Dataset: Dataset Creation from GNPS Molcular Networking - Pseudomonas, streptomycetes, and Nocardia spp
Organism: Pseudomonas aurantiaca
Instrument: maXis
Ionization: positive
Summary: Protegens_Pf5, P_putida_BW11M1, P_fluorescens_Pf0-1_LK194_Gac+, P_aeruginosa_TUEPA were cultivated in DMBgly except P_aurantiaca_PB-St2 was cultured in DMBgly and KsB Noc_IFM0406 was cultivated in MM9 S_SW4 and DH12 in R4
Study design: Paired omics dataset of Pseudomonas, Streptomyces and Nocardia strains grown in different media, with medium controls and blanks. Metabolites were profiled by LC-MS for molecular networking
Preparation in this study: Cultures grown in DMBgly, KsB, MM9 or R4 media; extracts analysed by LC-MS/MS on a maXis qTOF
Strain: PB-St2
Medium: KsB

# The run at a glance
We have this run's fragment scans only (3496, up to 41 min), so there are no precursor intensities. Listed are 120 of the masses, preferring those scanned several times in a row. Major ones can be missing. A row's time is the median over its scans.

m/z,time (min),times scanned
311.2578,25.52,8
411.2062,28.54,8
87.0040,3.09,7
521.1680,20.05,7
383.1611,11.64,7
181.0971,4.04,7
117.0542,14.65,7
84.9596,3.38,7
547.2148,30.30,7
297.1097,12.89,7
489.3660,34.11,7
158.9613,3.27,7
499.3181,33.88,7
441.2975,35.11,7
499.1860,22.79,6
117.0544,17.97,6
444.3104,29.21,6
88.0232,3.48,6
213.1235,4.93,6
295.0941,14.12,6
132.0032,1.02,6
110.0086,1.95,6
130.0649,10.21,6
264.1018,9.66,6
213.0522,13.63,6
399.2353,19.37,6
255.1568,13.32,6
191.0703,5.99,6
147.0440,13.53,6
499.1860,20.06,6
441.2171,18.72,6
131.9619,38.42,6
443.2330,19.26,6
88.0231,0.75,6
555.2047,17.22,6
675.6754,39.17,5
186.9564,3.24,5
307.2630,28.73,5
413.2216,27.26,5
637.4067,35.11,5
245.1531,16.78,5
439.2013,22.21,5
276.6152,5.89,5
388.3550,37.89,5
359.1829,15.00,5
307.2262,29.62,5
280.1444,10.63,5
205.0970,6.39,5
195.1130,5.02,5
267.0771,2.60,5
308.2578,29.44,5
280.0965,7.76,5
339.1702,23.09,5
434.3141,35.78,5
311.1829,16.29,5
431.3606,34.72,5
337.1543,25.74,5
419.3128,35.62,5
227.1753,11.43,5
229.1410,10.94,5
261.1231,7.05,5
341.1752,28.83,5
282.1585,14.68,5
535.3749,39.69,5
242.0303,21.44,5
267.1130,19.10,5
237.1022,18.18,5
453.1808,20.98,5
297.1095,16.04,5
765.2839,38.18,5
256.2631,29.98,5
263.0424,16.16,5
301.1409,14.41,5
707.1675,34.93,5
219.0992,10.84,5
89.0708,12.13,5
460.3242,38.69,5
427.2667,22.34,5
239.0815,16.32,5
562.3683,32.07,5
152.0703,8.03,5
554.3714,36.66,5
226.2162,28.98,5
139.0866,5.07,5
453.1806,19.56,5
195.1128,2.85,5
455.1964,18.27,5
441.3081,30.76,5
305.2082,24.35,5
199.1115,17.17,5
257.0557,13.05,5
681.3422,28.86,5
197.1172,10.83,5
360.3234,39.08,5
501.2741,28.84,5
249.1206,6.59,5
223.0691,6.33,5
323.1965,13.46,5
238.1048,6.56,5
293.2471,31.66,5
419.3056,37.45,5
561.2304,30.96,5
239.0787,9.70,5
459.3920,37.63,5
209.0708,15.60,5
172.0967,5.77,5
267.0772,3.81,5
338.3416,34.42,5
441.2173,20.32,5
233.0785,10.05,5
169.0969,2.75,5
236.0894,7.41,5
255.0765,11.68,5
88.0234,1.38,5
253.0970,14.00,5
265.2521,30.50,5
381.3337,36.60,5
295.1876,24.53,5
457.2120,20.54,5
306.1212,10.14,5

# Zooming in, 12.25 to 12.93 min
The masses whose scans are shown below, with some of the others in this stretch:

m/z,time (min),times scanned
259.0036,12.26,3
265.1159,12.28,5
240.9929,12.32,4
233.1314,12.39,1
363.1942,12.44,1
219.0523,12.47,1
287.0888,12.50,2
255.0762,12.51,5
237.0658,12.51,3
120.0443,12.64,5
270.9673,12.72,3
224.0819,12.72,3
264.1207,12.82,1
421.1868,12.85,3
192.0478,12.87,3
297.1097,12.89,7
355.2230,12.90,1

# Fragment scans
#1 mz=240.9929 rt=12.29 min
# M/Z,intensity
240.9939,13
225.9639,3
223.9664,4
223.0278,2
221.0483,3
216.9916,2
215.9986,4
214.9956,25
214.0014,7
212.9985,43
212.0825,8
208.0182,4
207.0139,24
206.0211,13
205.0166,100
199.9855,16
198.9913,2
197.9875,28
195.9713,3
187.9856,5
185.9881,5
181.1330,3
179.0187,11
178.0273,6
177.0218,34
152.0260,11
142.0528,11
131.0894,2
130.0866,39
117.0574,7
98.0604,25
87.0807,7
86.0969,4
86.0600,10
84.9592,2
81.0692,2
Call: Ion C10H7Cl2N2O+, likely [M+H]+ of C10H6Cl2N2O; structure open.
Peak formulas, by exact mass: 240.9939: precursor; 223.9664: C10H4Cl2NO+ (loss of NH3); 212.9985: C9H7Cl2N2+ (loss of CO); 205.0166: C10H6ClN2O+ (loss of HCl); 197.9875: C9H6Cl2N+ (loss of HNCO); 185.9881: C8H6Cl2N+ (loss of C2HNO); 177.0218: C9H6ClN2+ (loss of CHClO); 152.0260: C8H7ClN+ (loss of C2ClNO); 142.0528: C9H6N2+•

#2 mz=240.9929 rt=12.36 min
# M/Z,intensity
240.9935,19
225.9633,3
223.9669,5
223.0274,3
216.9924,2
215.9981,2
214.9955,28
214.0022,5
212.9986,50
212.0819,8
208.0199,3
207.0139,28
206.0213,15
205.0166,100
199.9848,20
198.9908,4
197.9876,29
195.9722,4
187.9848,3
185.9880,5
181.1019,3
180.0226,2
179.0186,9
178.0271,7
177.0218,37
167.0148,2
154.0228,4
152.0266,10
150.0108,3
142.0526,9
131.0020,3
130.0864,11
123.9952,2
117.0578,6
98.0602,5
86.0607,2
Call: Ion C10H7Cl2N2O+, likely [M+H]+ of C10H6Cl2N2O; structure open.
Peak formulas, by exact mass: 240.9935: precursor; 223.9669: C10H4Cl2NO+ (loss of NH3); 212.9986: C9H7Cl2N2+ (loss of CO); 205.0166: C10H6ClN2O+ (loss of HCl); 197.9876: C9H6Cl2N+ (loss of HNCO); 185.9880: C8H6Cl2N+ (loss of C2HNO); 177.0218: C9H6ClN2+ (loss of CHClO); 152.0266: C8H7ClN+ (loss of C2ClNO)

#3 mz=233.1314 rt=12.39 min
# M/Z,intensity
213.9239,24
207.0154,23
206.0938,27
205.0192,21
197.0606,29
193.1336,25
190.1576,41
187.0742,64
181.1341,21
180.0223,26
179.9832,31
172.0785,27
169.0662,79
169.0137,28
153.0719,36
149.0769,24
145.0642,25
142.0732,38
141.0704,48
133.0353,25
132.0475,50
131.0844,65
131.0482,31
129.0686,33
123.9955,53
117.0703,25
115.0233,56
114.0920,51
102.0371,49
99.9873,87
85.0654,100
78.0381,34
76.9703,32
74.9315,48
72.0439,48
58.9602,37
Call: Fragments with one fitting formula: 141.0704 C11H9+, 117.0703 C9H9+, 114.0920 C6H12NO+, 85.0654 C5H9O+, 72.0439 C3H6NO+. No confident formula. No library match.

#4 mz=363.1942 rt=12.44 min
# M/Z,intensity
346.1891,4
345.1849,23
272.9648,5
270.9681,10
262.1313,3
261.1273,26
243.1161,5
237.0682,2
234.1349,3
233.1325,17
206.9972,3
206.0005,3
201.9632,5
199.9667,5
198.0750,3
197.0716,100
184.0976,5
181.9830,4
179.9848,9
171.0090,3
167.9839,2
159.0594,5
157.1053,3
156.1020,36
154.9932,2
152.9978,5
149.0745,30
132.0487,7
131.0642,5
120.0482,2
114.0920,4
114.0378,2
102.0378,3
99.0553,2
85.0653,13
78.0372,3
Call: Ion C16H31N2O5S+, likely [M+H]+ of C16H30N2O5S; structure open.
Chance of each structure for C16H30N2O5S [M+H]+: 0.38 CC(C)(C)C(=O)OCC(C)(C)C(O)C(=O)NCCC(=O)NCCS; 0.12 CCC(C)C(=O)N(CCC(=O)NCCS)C(=O)C(O)C(C)(C)CO; 0.10 CC(C)CC(=O)N(CCC(=O)NCCS)C(=O)C(O)C(C)(C)CO; 0.04 CCC(C)C(=O)OCC(C)(C)C(O)C(=O)NCCC(=O)NCCS; 0.36 other
Peak formulas, by exact mass: 345.1849: C16H29N2O4S+ (loss of H2O); 261.1273: C11H21N2O3S+; 243.1161: C11H19N2O2S+; 233.1325: C10H21N2O2S+; 184.0976: C9H14NO3+; 159.0594: C6H11N2OS+; 156.1020: C8H14NO2+; 149.0745: C5H13N2OS+; 132.0487: C5H10NOS+; 131.0642: C5H11N2S+; 114.0920: C6H12NO+; 85.0653: C5H9O+

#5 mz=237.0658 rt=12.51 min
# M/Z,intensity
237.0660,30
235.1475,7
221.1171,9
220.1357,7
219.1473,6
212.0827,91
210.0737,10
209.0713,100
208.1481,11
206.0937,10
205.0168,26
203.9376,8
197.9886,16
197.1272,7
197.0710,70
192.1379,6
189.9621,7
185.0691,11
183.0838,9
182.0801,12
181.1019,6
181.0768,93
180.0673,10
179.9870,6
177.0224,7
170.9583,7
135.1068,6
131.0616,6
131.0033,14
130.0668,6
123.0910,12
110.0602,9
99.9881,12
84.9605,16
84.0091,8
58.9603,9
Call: Ion C14H9N2O2+, likely [M+H]+ of C14H8N2O2; structure open.
Chance of each structure for C14H8N2O2 [M+H]+: 0.05 O=CC(=O)c1ccc2ccc3cccnc3c2n1 (in silico); 0.05 1,10-phenanthroline-2,9-dicarbaldehyde, O=Cc1ccc2ccc3ccc(C=O)nc3c2n1; 0.04 O=c1c(O)cc2nccc3c4ccccc4n1c23; 0.86 other
Peak formulas, by exact mass: 237.0660: precursor; 209.0713: C13H9N2O+ (loss of CO); 181.0768: C12H9N2+ (loss of C2O2); 84.0091: C3H2NO2+

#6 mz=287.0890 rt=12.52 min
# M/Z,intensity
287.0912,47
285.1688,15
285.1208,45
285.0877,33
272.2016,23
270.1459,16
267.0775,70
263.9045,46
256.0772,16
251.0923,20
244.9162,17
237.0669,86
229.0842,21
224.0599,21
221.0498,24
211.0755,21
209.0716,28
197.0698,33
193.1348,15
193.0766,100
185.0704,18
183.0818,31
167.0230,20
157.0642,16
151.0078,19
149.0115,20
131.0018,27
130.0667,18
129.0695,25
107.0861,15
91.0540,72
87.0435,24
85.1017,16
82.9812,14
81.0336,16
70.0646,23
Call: Fragments with one fitting formula: 107.0861 C8H11+, 91.0540 C7H7+, 85.1017 C6H13+, 81.0336 C5H5O+, 70.0646 C4H8N+. Often a marker: 91.0540 (benzyl or tropylium), 70.0646 (proline immonium); isomers are possible. No confident formula. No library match.

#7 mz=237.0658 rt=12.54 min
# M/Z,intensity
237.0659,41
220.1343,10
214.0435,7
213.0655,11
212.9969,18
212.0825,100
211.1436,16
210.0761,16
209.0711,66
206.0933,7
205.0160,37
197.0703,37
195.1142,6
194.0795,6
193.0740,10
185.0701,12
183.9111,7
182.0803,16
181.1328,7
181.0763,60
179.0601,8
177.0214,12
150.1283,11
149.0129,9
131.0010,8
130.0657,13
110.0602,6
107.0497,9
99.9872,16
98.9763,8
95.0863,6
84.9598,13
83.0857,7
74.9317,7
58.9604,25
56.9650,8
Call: Tentative composition C14H9N2O2+. This scan alone may not settle the call.

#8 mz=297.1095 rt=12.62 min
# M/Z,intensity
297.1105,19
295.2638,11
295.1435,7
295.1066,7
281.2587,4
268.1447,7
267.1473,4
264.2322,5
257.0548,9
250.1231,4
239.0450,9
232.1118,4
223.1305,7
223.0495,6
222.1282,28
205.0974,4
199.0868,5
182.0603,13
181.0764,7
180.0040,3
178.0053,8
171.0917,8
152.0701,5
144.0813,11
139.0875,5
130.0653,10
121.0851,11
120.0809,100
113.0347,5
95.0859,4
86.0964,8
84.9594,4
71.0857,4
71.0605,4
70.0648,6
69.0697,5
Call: Fragments with one fitting formula: 171.0917 C11H11N2+, 130.0653 C9H8N+, 120.0809 C8H10N+, 86.0964 C5H12N+, 70.0648 C4H8N+. Often a marker: 120.0809 (phenylalanine immonium); isomers are possible. Ranked ion formulas (unconfirmed): C14H13N6O2+ 0.32. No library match.

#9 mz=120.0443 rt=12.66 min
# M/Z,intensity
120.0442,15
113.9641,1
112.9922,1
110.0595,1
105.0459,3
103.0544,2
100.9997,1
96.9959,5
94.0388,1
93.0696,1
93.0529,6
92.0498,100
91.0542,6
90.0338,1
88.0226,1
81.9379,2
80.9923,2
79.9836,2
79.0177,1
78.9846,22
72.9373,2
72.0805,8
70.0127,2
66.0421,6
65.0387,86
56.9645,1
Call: Ion C7H6NO+, likely [M+H-H2O]+ of C7H7NO2; structure open. This scan alone may not settle the call.
Chance of each structure for C7H7NO2 [M+H-H2O]+: 0.44 2-Aminobenzoic acid, Nc1ccccc1C(=O)O; 0.04 2-Pyridylacetic acid, O=C(O)Cc1ccccn1; 0.52 other
Peak formulas, by exact mass: 120.0442: precursor; 92.0498: C6H6N+ (loss of CO); 65.0387: C5H5+ (loss of C2HNO)

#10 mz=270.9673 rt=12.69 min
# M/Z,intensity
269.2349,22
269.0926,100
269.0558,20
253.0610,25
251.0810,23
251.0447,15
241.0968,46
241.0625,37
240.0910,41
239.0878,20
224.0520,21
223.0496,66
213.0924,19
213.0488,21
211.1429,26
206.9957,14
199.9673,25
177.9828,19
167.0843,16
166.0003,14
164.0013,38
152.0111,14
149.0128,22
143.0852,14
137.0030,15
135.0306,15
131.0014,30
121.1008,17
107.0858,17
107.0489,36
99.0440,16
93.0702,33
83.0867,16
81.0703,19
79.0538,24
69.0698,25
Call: Fragments with one fitting formula: 69.0698 C5H9+. No confident formula. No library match.

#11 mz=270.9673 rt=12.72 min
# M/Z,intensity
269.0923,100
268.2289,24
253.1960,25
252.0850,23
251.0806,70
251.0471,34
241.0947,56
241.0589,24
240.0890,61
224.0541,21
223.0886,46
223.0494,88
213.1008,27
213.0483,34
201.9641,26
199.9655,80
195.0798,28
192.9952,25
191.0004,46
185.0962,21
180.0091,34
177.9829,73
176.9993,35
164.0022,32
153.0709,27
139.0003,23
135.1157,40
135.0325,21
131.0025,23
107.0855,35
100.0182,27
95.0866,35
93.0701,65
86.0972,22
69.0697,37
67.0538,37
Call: Fragments with one fitting formula: 69.0697 C5H9+, 67.0538 C5H7+. No confident formula. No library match.

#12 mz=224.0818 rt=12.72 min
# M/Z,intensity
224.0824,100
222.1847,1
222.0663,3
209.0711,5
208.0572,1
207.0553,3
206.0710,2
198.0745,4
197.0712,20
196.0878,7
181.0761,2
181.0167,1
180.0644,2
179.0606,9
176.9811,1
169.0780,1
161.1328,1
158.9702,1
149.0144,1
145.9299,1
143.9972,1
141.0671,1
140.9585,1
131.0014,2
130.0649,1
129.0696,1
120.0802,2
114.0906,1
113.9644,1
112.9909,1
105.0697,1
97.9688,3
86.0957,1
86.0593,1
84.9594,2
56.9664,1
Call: Ion C13H10N3O+, likely [M+H]+ of C13H9N3O; structure open.
Peak formulas, by exact mass: 224.0824: precursor; 207.0553: C13H7N2O+ (loss of NH3); 206.0710: C13H8N3+ (loss of H2O); 197.0712: C12H9N2O+ (loss of HCN); 196.0878: C12H10N3+ (loss of CO); 181.0761: C12H9N2+ (loss of HNCO); 179.0606: C12H7N2+ (loss of CH3NO); 129.0696: C10H9+ (loss of C3HN3O)

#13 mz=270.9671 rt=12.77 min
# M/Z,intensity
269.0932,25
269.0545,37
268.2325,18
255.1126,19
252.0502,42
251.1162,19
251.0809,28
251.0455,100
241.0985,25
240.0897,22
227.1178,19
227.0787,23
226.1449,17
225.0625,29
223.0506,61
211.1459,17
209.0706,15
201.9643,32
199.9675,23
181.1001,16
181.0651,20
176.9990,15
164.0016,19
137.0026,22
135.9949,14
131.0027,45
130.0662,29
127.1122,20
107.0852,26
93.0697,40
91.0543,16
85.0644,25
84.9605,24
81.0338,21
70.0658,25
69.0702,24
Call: Fragments with one fitting formula: 70.0658 C4H8N+, 69.0702 C5H9+. Often a marker: 70.0658 (proline immonium); isomers are possible. No confident formula. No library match.

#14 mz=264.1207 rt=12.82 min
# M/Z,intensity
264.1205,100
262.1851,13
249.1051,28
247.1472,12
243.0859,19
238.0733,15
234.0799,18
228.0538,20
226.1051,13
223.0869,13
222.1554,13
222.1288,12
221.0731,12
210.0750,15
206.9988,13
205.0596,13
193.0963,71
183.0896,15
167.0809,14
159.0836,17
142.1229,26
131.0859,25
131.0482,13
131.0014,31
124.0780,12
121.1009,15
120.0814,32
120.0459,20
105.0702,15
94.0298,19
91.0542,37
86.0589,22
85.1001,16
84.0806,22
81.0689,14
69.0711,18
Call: Fragments with one fitting formula: 142.1229 C8H16NO+, 121.1009 C9H13+, 120.0814 C8H10N+, 105.0702 C8H9+, 91.0542 C7H7+, 84.0806 C5H10N+. Often a marker: 120.0814 (phenylalanine immonium), 91.0542 (benzyl or tropylium), 84.0806 (lysine or pipecolate immonium); isomers are possible. No confident formula. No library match.

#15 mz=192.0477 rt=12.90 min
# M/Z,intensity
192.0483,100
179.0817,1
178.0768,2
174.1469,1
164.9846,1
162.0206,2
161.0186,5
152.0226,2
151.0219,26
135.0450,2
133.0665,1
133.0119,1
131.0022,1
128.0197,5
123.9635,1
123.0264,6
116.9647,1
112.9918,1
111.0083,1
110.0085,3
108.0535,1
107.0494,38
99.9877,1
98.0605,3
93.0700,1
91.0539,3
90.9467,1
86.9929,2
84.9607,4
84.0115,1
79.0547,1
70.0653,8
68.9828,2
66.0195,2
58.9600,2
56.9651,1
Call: Ion formula C10H10NOS+; adduct and structure open.
Peak formulas, by exact mass: 192.0483: precursor; 151.0219: C8H7OS+ (loss of C2H3N); 123.0264: C7H7S+ (loss of C3H3NO); 107.0494: C7H7O+ (loss of C3H3NS); 91.0539: C7H7+

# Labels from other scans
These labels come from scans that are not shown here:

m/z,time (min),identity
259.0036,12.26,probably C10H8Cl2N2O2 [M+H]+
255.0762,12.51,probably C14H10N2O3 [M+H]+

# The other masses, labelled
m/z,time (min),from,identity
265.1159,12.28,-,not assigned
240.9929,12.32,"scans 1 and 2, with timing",probably [M+H-H2O]+ of the molecule that gives 259.0036 (C10H8Cl2N2O2)
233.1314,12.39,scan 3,not assigned
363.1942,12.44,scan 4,probably C16H30N2O5S [M+H]+
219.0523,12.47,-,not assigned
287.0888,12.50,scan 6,not assigned
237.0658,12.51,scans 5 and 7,probably C14H8N2O2 [M+H]+
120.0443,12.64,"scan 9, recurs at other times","probably C7H7NO2 [M+H-H2O]+ (perhaps background, or a peak's tail)"
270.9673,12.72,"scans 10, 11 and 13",not assigned
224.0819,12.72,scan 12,probably C13H9N3O [M+H]+
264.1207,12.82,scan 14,not assigned
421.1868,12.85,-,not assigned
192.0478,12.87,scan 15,C10H10NOS+
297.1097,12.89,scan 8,not assigned
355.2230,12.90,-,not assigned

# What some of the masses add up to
- At 12.26 min, 2 masses probably come from one molecule, C10H8Cl2N2O2: 259.0036 [M+H]+ and 240.9929 [M+H-H2O]+.